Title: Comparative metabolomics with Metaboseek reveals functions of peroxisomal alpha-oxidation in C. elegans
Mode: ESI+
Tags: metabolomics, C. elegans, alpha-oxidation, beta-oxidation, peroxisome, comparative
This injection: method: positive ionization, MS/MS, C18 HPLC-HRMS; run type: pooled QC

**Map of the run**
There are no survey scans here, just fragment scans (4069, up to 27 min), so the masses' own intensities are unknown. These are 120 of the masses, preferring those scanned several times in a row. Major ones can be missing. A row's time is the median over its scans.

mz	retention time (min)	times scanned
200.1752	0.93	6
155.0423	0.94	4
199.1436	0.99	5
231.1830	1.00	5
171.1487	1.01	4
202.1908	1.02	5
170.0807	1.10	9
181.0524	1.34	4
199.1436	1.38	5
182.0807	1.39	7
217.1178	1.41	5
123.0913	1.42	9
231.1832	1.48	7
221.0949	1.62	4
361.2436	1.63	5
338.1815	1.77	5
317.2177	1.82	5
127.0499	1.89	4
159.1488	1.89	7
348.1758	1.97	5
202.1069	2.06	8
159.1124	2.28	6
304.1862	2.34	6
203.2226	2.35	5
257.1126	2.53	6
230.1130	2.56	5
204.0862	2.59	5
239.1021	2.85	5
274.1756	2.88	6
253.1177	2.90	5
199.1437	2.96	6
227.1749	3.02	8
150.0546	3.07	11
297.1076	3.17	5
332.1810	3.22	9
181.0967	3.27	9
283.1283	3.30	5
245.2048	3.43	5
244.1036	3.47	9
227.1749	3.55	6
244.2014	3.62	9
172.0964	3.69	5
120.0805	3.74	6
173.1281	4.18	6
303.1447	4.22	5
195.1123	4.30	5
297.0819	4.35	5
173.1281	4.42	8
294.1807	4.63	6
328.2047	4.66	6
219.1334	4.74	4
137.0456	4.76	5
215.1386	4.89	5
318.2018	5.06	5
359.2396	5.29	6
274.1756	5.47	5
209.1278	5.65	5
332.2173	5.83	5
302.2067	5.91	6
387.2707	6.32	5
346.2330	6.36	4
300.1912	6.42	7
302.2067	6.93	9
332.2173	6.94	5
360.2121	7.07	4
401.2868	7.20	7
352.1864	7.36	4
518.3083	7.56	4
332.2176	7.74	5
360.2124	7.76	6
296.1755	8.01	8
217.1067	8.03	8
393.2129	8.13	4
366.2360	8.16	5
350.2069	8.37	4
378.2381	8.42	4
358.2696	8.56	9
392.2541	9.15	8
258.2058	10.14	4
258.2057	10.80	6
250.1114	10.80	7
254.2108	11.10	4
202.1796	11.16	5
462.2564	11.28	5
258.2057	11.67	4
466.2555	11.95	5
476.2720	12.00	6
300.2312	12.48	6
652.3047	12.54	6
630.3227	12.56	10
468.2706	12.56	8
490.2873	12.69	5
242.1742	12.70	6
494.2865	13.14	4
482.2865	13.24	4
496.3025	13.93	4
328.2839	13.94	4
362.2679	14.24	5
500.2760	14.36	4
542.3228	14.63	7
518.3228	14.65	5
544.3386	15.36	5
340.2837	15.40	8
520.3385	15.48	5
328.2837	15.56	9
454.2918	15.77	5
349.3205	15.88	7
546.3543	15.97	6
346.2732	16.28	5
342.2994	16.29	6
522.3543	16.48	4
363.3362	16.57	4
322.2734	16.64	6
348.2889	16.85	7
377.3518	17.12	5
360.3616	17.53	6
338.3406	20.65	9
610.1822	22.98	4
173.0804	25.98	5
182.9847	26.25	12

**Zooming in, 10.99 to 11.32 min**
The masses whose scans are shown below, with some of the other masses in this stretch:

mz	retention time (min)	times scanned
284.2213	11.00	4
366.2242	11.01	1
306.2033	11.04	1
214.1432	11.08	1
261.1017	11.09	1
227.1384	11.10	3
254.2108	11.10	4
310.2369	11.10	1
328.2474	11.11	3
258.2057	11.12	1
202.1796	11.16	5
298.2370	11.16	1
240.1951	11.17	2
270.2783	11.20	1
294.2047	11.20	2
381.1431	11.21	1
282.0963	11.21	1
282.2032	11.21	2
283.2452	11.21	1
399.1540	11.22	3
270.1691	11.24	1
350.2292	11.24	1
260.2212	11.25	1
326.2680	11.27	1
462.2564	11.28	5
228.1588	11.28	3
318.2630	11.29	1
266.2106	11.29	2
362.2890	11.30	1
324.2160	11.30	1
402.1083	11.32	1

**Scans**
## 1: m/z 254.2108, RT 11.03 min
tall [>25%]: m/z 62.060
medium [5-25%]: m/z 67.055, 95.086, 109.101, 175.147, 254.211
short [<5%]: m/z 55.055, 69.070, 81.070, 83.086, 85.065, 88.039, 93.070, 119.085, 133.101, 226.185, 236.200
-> Lipid: NAE 13:2 (C15H27NO2, [M+H]+).
Annotated peaks: 62.060 C2H8NO+ (C13H20O lost); 67.055 C5H7+ (C10H21NO2 lost); 95.086 C7H11+ (C8H17NO2 lost); 109.101 C8H13+ (C7H15NO2 lost); 175.147 C13H19+; 254.211 precursor

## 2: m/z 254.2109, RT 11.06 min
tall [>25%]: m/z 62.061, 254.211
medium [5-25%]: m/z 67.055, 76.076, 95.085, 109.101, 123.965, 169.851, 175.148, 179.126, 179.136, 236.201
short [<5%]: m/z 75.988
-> Lipid: NAE 13:2 (C15H27NO2, [M+H]+).
Annotated peaks: 62.061 C2H8NO+ (C13H20O lost); 67.055 C5H7+ (C10H21NO2 lost); 76.076 C3H10NO+ (C12H18O lost); 95.085 C7H11+ (C8H17NO2 lost); 109.101 C8H13+ (C7H15NO2 lost); 175.148 C13H19+; 236.201 C15H26NO+ (H2O lost); 254.211 precursor

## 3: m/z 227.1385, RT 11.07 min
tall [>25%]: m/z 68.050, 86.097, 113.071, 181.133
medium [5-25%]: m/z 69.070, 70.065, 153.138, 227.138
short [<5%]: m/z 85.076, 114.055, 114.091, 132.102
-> Likely formula C11H18N2O3 ([M+H]+, ion C11H19N2O3+). Confidence 0.97. Likely class: Carboxylic acids and derivatives.
Annotated peaks: 68.050 C4H6N+ (C7H13NO3 lost); 69.070 C5H9+ (C6H10N2O3 lost); 70.065 C4H8N+ (C7H11NO3 lost); 86.097 C5H12N+ (C6H7NO3 lost); 113.071 C5H9N2O+ (C6H10O2 lost); 153.138 C9H17N2+ (C2H2O3 lost); 181.133 C10H17N2O+ (CH2O2 lost); 227.138 precursor

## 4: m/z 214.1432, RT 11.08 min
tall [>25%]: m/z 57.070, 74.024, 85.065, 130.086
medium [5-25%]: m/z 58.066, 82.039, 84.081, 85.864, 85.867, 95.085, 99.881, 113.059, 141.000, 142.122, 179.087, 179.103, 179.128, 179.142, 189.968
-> Likely formula C11H19NO3 ([M+H]+, ion C11H20NO3+). Confidence 0.85.
Annotated peaks: 57.070 C4H9+ (C7H11NO3 lost); 58.066 C3H8N+ (C8H12O3 lost); 74.024 C2H4NO2+ (C9H16O lost); 84.081 C5H10N+ (C6H10O3 lost); 85.065 C5H9O+ (C6H11NO2 lost); 95.085 C7H11+ (C4H9NO3 lost); 113.059 C6H9O2+ (C5H11NO lost); 130.086 C6H12NO2+ (C5H8O lost); 142.122 C8H16NO+ (C3H4O2 lost)

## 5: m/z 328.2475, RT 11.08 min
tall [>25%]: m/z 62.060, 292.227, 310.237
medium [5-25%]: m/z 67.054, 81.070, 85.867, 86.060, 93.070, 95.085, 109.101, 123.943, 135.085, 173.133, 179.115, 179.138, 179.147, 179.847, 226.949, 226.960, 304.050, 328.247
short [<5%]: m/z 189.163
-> Tentatively the lipid NAE 16:2;O2 (C18H33NO4, [M+H]+). Confidence 0.64.
Annotated peaks: 62.060 C2H8NO+; 67.054 C5H7+; 81.070 C6H9+; 86.060 C4H8NO+; 93.070 C7H9+; 95.085 C7H11+; 109.101 C8H13+; 173.133 C13H17+; 292.227 C18H30NO2+ (2 H2O lost); 310.237 C18H32NO3+ (H2O lost); 328.247 precursor

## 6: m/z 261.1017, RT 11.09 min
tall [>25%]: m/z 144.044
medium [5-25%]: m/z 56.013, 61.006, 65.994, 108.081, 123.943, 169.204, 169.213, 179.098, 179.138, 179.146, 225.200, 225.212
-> Fragments with one fitting formula: 108.081 C7H10N+, 56.013 C2H2NO+. Ranked ion formulas (unconfirmed): C17H13N2O+, score 0.36. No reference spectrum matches.

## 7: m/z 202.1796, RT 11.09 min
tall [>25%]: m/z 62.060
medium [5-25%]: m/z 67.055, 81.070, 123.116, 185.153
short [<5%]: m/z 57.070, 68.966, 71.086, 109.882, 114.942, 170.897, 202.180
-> Tentatively N-(2-hydroxyethyl)nonanamide, CCCCCCCCC(=O)NCCO (C11H23NO2, [M+H]+). Confidence 0.67. Likely class: Organonitrogen compounds.
Ranked candidates for C11H23NO2 [M+H]+: 0.67 N-(2-hydroxyethyl)nonanamide, CCCCCCCCC(=O)NCCO; 0.33 something else
Annotated peaks: 57.070 C4H9+ (C7H15NO2 lost); 62.060 C2H8NO+ (C9H16O lost); 67.055 C5H7+; 71.086 C5H11+ (C6H13NO2 lost); 81.070 C6H9+; 123.116 C9H15+; 185.153 C11H21O2+ (NH3 lost); 202.180 precursor

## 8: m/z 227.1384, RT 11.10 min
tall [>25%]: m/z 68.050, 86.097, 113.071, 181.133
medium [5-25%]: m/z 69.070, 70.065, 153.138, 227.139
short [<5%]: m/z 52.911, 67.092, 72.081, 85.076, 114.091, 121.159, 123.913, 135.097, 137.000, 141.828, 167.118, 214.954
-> Likely formula C11H18N2O3 ([M+H]+, ion C11H19N2O3+). Confidence 0.97. Likely class: Carboxylic acids and derivatives.
Annotated peaks: 68.050 C4H6N+ (C7H13NO3 lost); 69.070 C5H9+ (C6H10N2O3 lost); 70.065 C4H8N+ (C7H11NO3 lost); 86.097 C5H12N+ (C6H7NO3 lost); 113.071 C5H9N2O+ (C6H10O2 lost); 153.138 C9H17N2+ (C2H2O3 lost); 181.133 C10H17N2O+ (CH2O2 lost); 227.139 precursor

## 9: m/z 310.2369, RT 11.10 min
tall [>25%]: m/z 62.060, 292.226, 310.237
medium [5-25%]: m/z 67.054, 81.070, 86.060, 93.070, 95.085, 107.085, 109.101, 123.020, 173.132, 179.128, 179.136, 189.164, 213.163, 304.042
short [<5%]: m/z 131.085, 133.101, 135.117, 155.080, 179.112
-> Ion formula C18H32NO3+; adduct and structure open. Confidence 0.99.
Annotated peaks: 62.060 C2H8NO+; 67.054 C5H7+; 81.070 C6H9+; 86.060 C4H8NO+; 93.070 C7H9+; 95.085 C7H11+; 107.085 C8H11+; 109.101 C8H13+; 131.085 C10H11+; 133.101 C10H13+ (C8H19NO3 lost); 135.117 C10H15+ (C8H17NO3 lost); 189.164 C14H21+ (C4H11NO3 lost); 213.163 C16H21+; 292.226 C18H30NO2+ (H2O lost); 310.237 precursor

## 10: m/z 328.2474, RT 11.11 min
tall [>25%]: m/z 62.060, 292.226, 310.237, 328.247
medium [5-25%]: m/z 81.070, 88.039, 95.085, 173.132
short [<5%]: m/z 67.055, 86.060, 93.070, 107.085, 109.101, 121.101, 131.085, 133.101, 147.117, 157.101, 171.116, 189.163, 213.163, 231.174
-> Tentatively the lipid NAE 16:2;O2 (C18H33NO4, [M+H]+). Confidence 0.68.
Annotated peaks: 62.060 C2H8NO+; 81.070 C6H9+; 88.039 C3H6NO2+; 93.070 C7H9+; 95.085 C7H11+; 107.085 C8H11+; 109.101 C8H13+; 121.101 C9H13+; 131.085 C10H11+; 147.117 C11H15+; 173.132 C13H17+; 213.163 C16H21+; 292.226 C18H30NO2+ (2 H2O lost); 310.237 C18H32NO3+ (H2O lost); 328.247 precursor

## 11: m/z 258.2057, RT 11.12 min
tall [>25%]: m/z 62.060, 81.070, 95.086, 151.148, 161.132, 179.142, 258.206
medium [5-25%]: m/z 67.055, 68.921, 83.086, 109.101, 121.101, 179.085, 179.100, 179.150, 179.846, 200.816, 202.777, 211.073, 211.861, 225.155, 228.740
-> Likely formula C14H27NO3 ([M+H]+, ion C14H28NO3+). Confidence 0.83.
Annotated peaks: 62.060 C2H8NO+ (C12H20O2 lost); 67.055 C5H7+ (C9H21NO3 lost); 81.070 C6H9+ (C8H19NO3 lost); 83.086 C6H11+ (C8H17NO3 lost); 95.086 C7H11+ (C7H17NO3 lost); 109.101 C8H13+ (C6H15NO3 lost); 121.101 C9H13+; 151.148 C11H19+ (C3H9NO3 lost); 161.132 C12H17+; 179.142 C12H19O+; 258.206 precursor

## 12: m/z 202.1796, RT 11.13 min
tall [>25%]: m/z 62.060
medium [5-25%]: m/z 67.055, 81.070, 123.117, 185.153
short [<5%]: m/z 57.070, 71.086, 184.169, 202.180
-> Tentatively N-(2-hydroxyethyl)nonanamide, CCCCCCCCC(=O)NCCO (C11H23NO2, [M+H]+). Confidence 0.68. Likely class: Organonitrogen compounds.
Ranked candidates for C11H23NO2 [M+H]+: 0.68 N-(2-hydroxyethyl)nonanamide, CCCCCCCCC(=O)NCCO; 0.32 something else
Annotated peaks: 62.060 C2H8NO+ (C9H16O lost); 67.055 C5H7+; 81.070 C6H9+; 123.117 C9H15+; 185.153 C11H21O2+ (NH3 lost); 202.180 precursor

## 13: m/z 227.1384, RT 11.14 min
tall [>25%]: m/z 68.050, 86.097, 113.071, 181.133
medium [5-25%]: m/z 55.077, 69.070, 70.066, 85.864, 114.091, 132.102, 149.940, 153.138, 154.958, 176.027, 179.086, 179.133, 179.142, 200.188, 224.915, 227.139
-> Likely formula C11H18N2O3 ([M+H]+, ion C11H19N2O3+). Confidence 0.95. Likely class: Carboxylic acids and derivatives.
Annotated peaks: 68.050 C4H6N+ (C7H13NO3 lost); 69.070 C5H9+ (C6H10N2O3 lost); 70.066 C4H8N+ (C7H11NO3 lost); 86.097 C5H12N+ (C6H7NO3 lost); 113.071 C5H9N2O+ (C6H10O2 lost); 114.091 C6H12NO+ (C5H7NO2 lost); 132.102 C6H14NO2+ (C5H5NO lost); 153.138 C9H17N2+ (C2H2O3 lost); 181.133 C10H17N2O+ (CH2O2 lost); 227.139 precursor

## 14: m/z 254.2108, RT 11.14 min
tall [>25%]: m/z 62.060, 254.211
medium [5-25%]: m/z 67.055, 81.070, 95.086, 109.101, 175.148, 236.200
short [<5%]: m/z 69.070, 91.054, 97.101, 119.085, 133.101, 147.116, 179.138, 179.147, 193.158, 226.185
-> Fragments are those of a N-acylethanolamine. Mass fits NAE 13:2, C15H27NO2, as [M+H]+.
Annotated peaks: 62.060 C2H8NO+ (C13H20O lost); 67.055 C5H7+ (C10H21NO2 lost); 81.070 C6H9+ (C9H19NO2 lost); 95.086 C7H11+ (C8H17NO2 lost); 109.101 C8H13+ (C7H15NO2 lost); 119.085 C9H11+; 175.148 C13H19+; 236.200 C15H26NO+ (H2O lost); 254.211 precursor

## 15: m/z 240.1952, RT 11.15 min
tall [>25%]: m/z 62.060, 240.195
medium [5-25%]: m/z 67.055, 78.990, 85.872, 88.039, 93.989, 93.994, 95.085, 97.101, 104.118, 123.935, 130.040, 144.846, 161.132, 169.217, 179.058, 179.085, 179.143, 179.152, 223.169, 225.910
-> Level 3: NAE 12:2 | C14H25NO2 | [M+H]+.
Annotated peaks: 62.060 C2H8NO+ (C12H18O lost); 67.055 C5H7+ (C9H19NO2 lost); 88.039 C3H6NO2+ (C11H20 lost); 95.085 C7H11+ (C7H15NO2 lost); 97.101 C7H13+ (C7H13NO2 lost); 161.132 C12H17+; 179.143 C12H19O+ (C2H7NO lost); 223.169 C14H23O2+ (NH3 lost); 240.195 precursor

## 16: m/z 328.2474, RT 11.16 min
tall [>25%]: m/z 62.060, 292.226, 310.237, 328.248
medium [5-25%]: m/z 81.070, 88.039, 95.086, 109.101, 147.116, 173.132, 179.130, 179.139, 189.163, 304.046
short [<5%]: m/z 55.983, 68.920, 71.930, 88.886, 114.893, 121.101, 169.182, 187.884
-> Tentatively the lipid NAE 16:2;O2 (C18H33NO4, [M+H]+). Confidence 0.66.
Annotated peaks: 62.060 C2H8NO+; 81.070 C6H9+; 88.039 C3H6NO2+; 95.086 C7H11+; 109.101 C8H13+; 121.101 C9H13+; 147.116 C11H15+; 173.132 C13H17+; 292.226 C18H30NO2+ (2 H2O lost); 310.237 C18H32NO3+ (H2O lost); 328.248 precursor

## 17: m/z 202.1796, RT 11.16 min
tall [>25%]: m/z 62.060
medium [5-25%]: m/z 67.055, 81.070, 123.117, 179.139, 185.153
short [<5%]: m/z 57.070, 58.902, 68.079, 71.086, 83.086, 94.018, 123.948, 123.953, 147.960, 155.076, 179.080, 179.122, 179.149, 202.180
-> Tentatively N-(2-hydroxyethyl)nonanamide, CCCCCCCCC(=O)NCCO (C11H23NO2, [M+H]+). Confidence 0.65. Likely class: Organonitrogen compounds.
Ranked candidates for C11H23NO2 [M+H]+: 0.65 N-(2-hydroxyethyl)nonanamide, CCCCCCCCC(=O)NCCO; 0.35 something else
Annotated peaks: 62.060 C2H8NO+ (C9H16O lost); 67.055 C5H7+; 81.070 C6H9+; 123.117 C9H15+; 185.153 C11H21O2+ (NH3 lost); 202.180 precursor

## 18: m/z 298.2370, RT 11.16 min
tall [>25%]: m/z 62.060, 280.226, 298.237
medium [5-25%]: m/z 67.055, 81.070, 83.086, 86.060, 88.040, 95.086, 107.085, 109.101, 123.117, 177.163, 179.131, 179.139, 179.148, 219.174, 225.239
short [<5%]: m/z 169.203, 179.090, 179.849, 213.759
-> Ion formula C17H32NO3+; adduct and structure open. Confidence 1.00.
Annotated peaks: 62.060 C2H8NO+; 67.055 C5H7+; 81.070 C6H9+; 83.086 C6H11+; 86.060 C4H8NO+; 88.040 C3H6NO2+; 95.086 C7H11+; 107.085 C8H11+ (C9H21NO3 lost); 109.101 C8H13+ (C9H19NO3 lost); 123.117 C9H15+ (C8H17NO3 lost); 177.163 C13H21+ (C4H11NO3 lost); 219.174 C15H23O+; 280.226 C17H30NO2+ (H2O lost); 298.237 precursor

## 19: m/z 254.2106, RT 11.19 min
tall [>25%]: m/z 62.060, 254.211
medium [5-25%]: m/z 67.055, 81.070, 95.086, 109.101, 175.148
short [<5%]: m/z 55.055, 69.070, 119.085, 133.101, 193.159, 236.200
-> Level 3: NAE 13:2 | C15H27NO2 | [M+H]+.
Annotated peaks: 62.060 C2H8NO+ (C13H20O lost); 67.055 C5H7+ (C10H21NO2 lost); 81.070 C6H9+ (C9H19NO2 lost); 95.086 C7H11+ (C8H17NO2 lost); 109.101 C8H13+ (C7H15NO2 lost); 175.148 C13H19+; 236.200 C15H26NO+ (H2O lost); 254.211 precursor

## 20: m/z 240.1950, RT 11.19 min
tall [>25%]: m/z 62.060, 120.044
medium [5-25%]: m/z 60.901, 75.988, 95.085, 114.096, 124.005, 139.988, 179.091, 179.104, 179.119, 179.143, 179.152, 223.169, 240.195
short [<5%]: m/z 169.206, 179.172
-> Ion formula C14H26NO2+; adduct and structure open. A better scan would help confirm this.

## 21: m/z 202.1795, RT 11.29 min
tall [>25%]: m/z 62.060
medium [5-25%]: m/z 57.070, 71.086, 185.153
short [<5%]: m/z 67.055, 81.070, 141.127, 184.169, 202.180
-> Tentatively N-(2-hydroxyethyl)nonanamide, CCCCCCCCC(=O)NCCO (C11H23NO2, [M+H]+). Confidence 0.68. Likely class: Organonitrogen compounds.
Ranked candidates for C11H23NO2 [M+H]+: 0.68 N-(2-hydroxyethyl)nonanamide, CCCCCCCCC(=O)NCCO; 0.32 something else
Annotated peaks: 57.070 C4H9+ (C7H15NO2 lost); 62.060 C2H8NO+ (C9H16O lost); 71.086 C5H11+ (C6H13NO2 lost); 141.127 C9H17O+ (C2H7NO lost); 185.153 C11H21O2+ (NH3 lost); 202.180 precursor

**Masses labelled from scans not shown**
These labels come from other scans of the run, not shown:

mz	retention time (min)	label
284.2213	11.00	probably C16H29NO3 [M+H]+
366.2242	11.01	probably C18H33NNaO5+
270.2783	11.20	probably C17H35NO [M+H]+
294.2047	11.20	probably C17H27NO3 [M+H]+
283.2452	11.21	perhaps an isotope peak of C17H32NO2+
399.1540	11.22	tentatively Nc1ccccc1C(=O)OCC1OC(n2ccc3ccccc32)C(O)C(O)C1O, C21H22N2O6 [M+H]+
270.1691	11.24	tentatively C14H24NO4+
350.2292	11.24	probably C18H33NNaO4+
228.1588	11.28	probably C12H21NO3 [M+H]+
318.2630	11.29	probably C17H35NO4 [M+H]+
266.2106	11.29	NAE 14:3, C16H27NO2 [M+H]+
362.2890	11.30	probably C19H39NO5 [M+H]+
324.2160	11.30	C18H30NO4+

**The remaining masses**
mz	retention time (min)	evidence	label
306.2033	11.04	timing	probably [M+Na]+ of the molecule that gives 284.2213 (C16H29NO3)
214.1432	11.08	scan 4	probably C11H19NO3 [M+H]+
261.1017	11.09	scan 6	no label
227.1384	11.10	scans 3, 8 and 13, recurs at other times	probably C11H18N2O3 [M+H]+ (perhaps background, or a peak's tail)
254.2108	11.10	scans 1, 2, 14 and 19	NAE 13:2, C15H27NO2 [M+H]+
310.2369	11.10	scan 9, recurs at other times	C18H32NO3+ (perhaps background, or a peak's tail)
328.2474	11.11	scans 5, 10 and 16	tentatively NAE 16:2;O2, C18H33NO4 [M+H]+
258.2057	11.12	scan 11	probably C14H27NO3 [M+H]+
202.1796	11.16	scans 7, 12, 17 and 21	tentatively N-(2-hydroxyethyl)nonanamide, C11H23NO2 [M+H]+
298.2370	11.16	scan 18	C17H32NO3+
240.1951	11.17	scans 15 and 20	NAE 12:2, C14H25NO2 [M+H]+
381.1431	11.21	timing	probably [M+H-H2O]+ of the molecule that gives 399.1540 (C21H22N2O6)
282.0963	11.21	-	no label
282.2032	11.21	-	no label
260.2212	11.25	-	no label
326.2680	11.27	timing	probably [M+H-2H2O]+ of the molecule that gives 362.2890 (C19H39NO5)
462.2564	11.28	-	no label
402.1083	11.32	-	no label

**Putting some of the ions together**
- At 11.00 min, 2 masses probably come from one molecule, C16H29NO3: 284.2213 [M+H]+ and 306.2033 [M+Na]+.
- At 11.22 min, 2 masses probably come from one molecule, tentatively Nc1ccccc1C(=O)OCC1OC(n2ccc3ccccc32)C(O)C(O)C1O (C21H22N2O6): 399.1540 [M+H]+ and 381.1431 [M+H-H2O]+.
- At 11.30 min, 2 masses probably come from one molecule, C19H39NO5: 362.2890 [M+H]+ and 326.2680 [M+H-2H2O]+.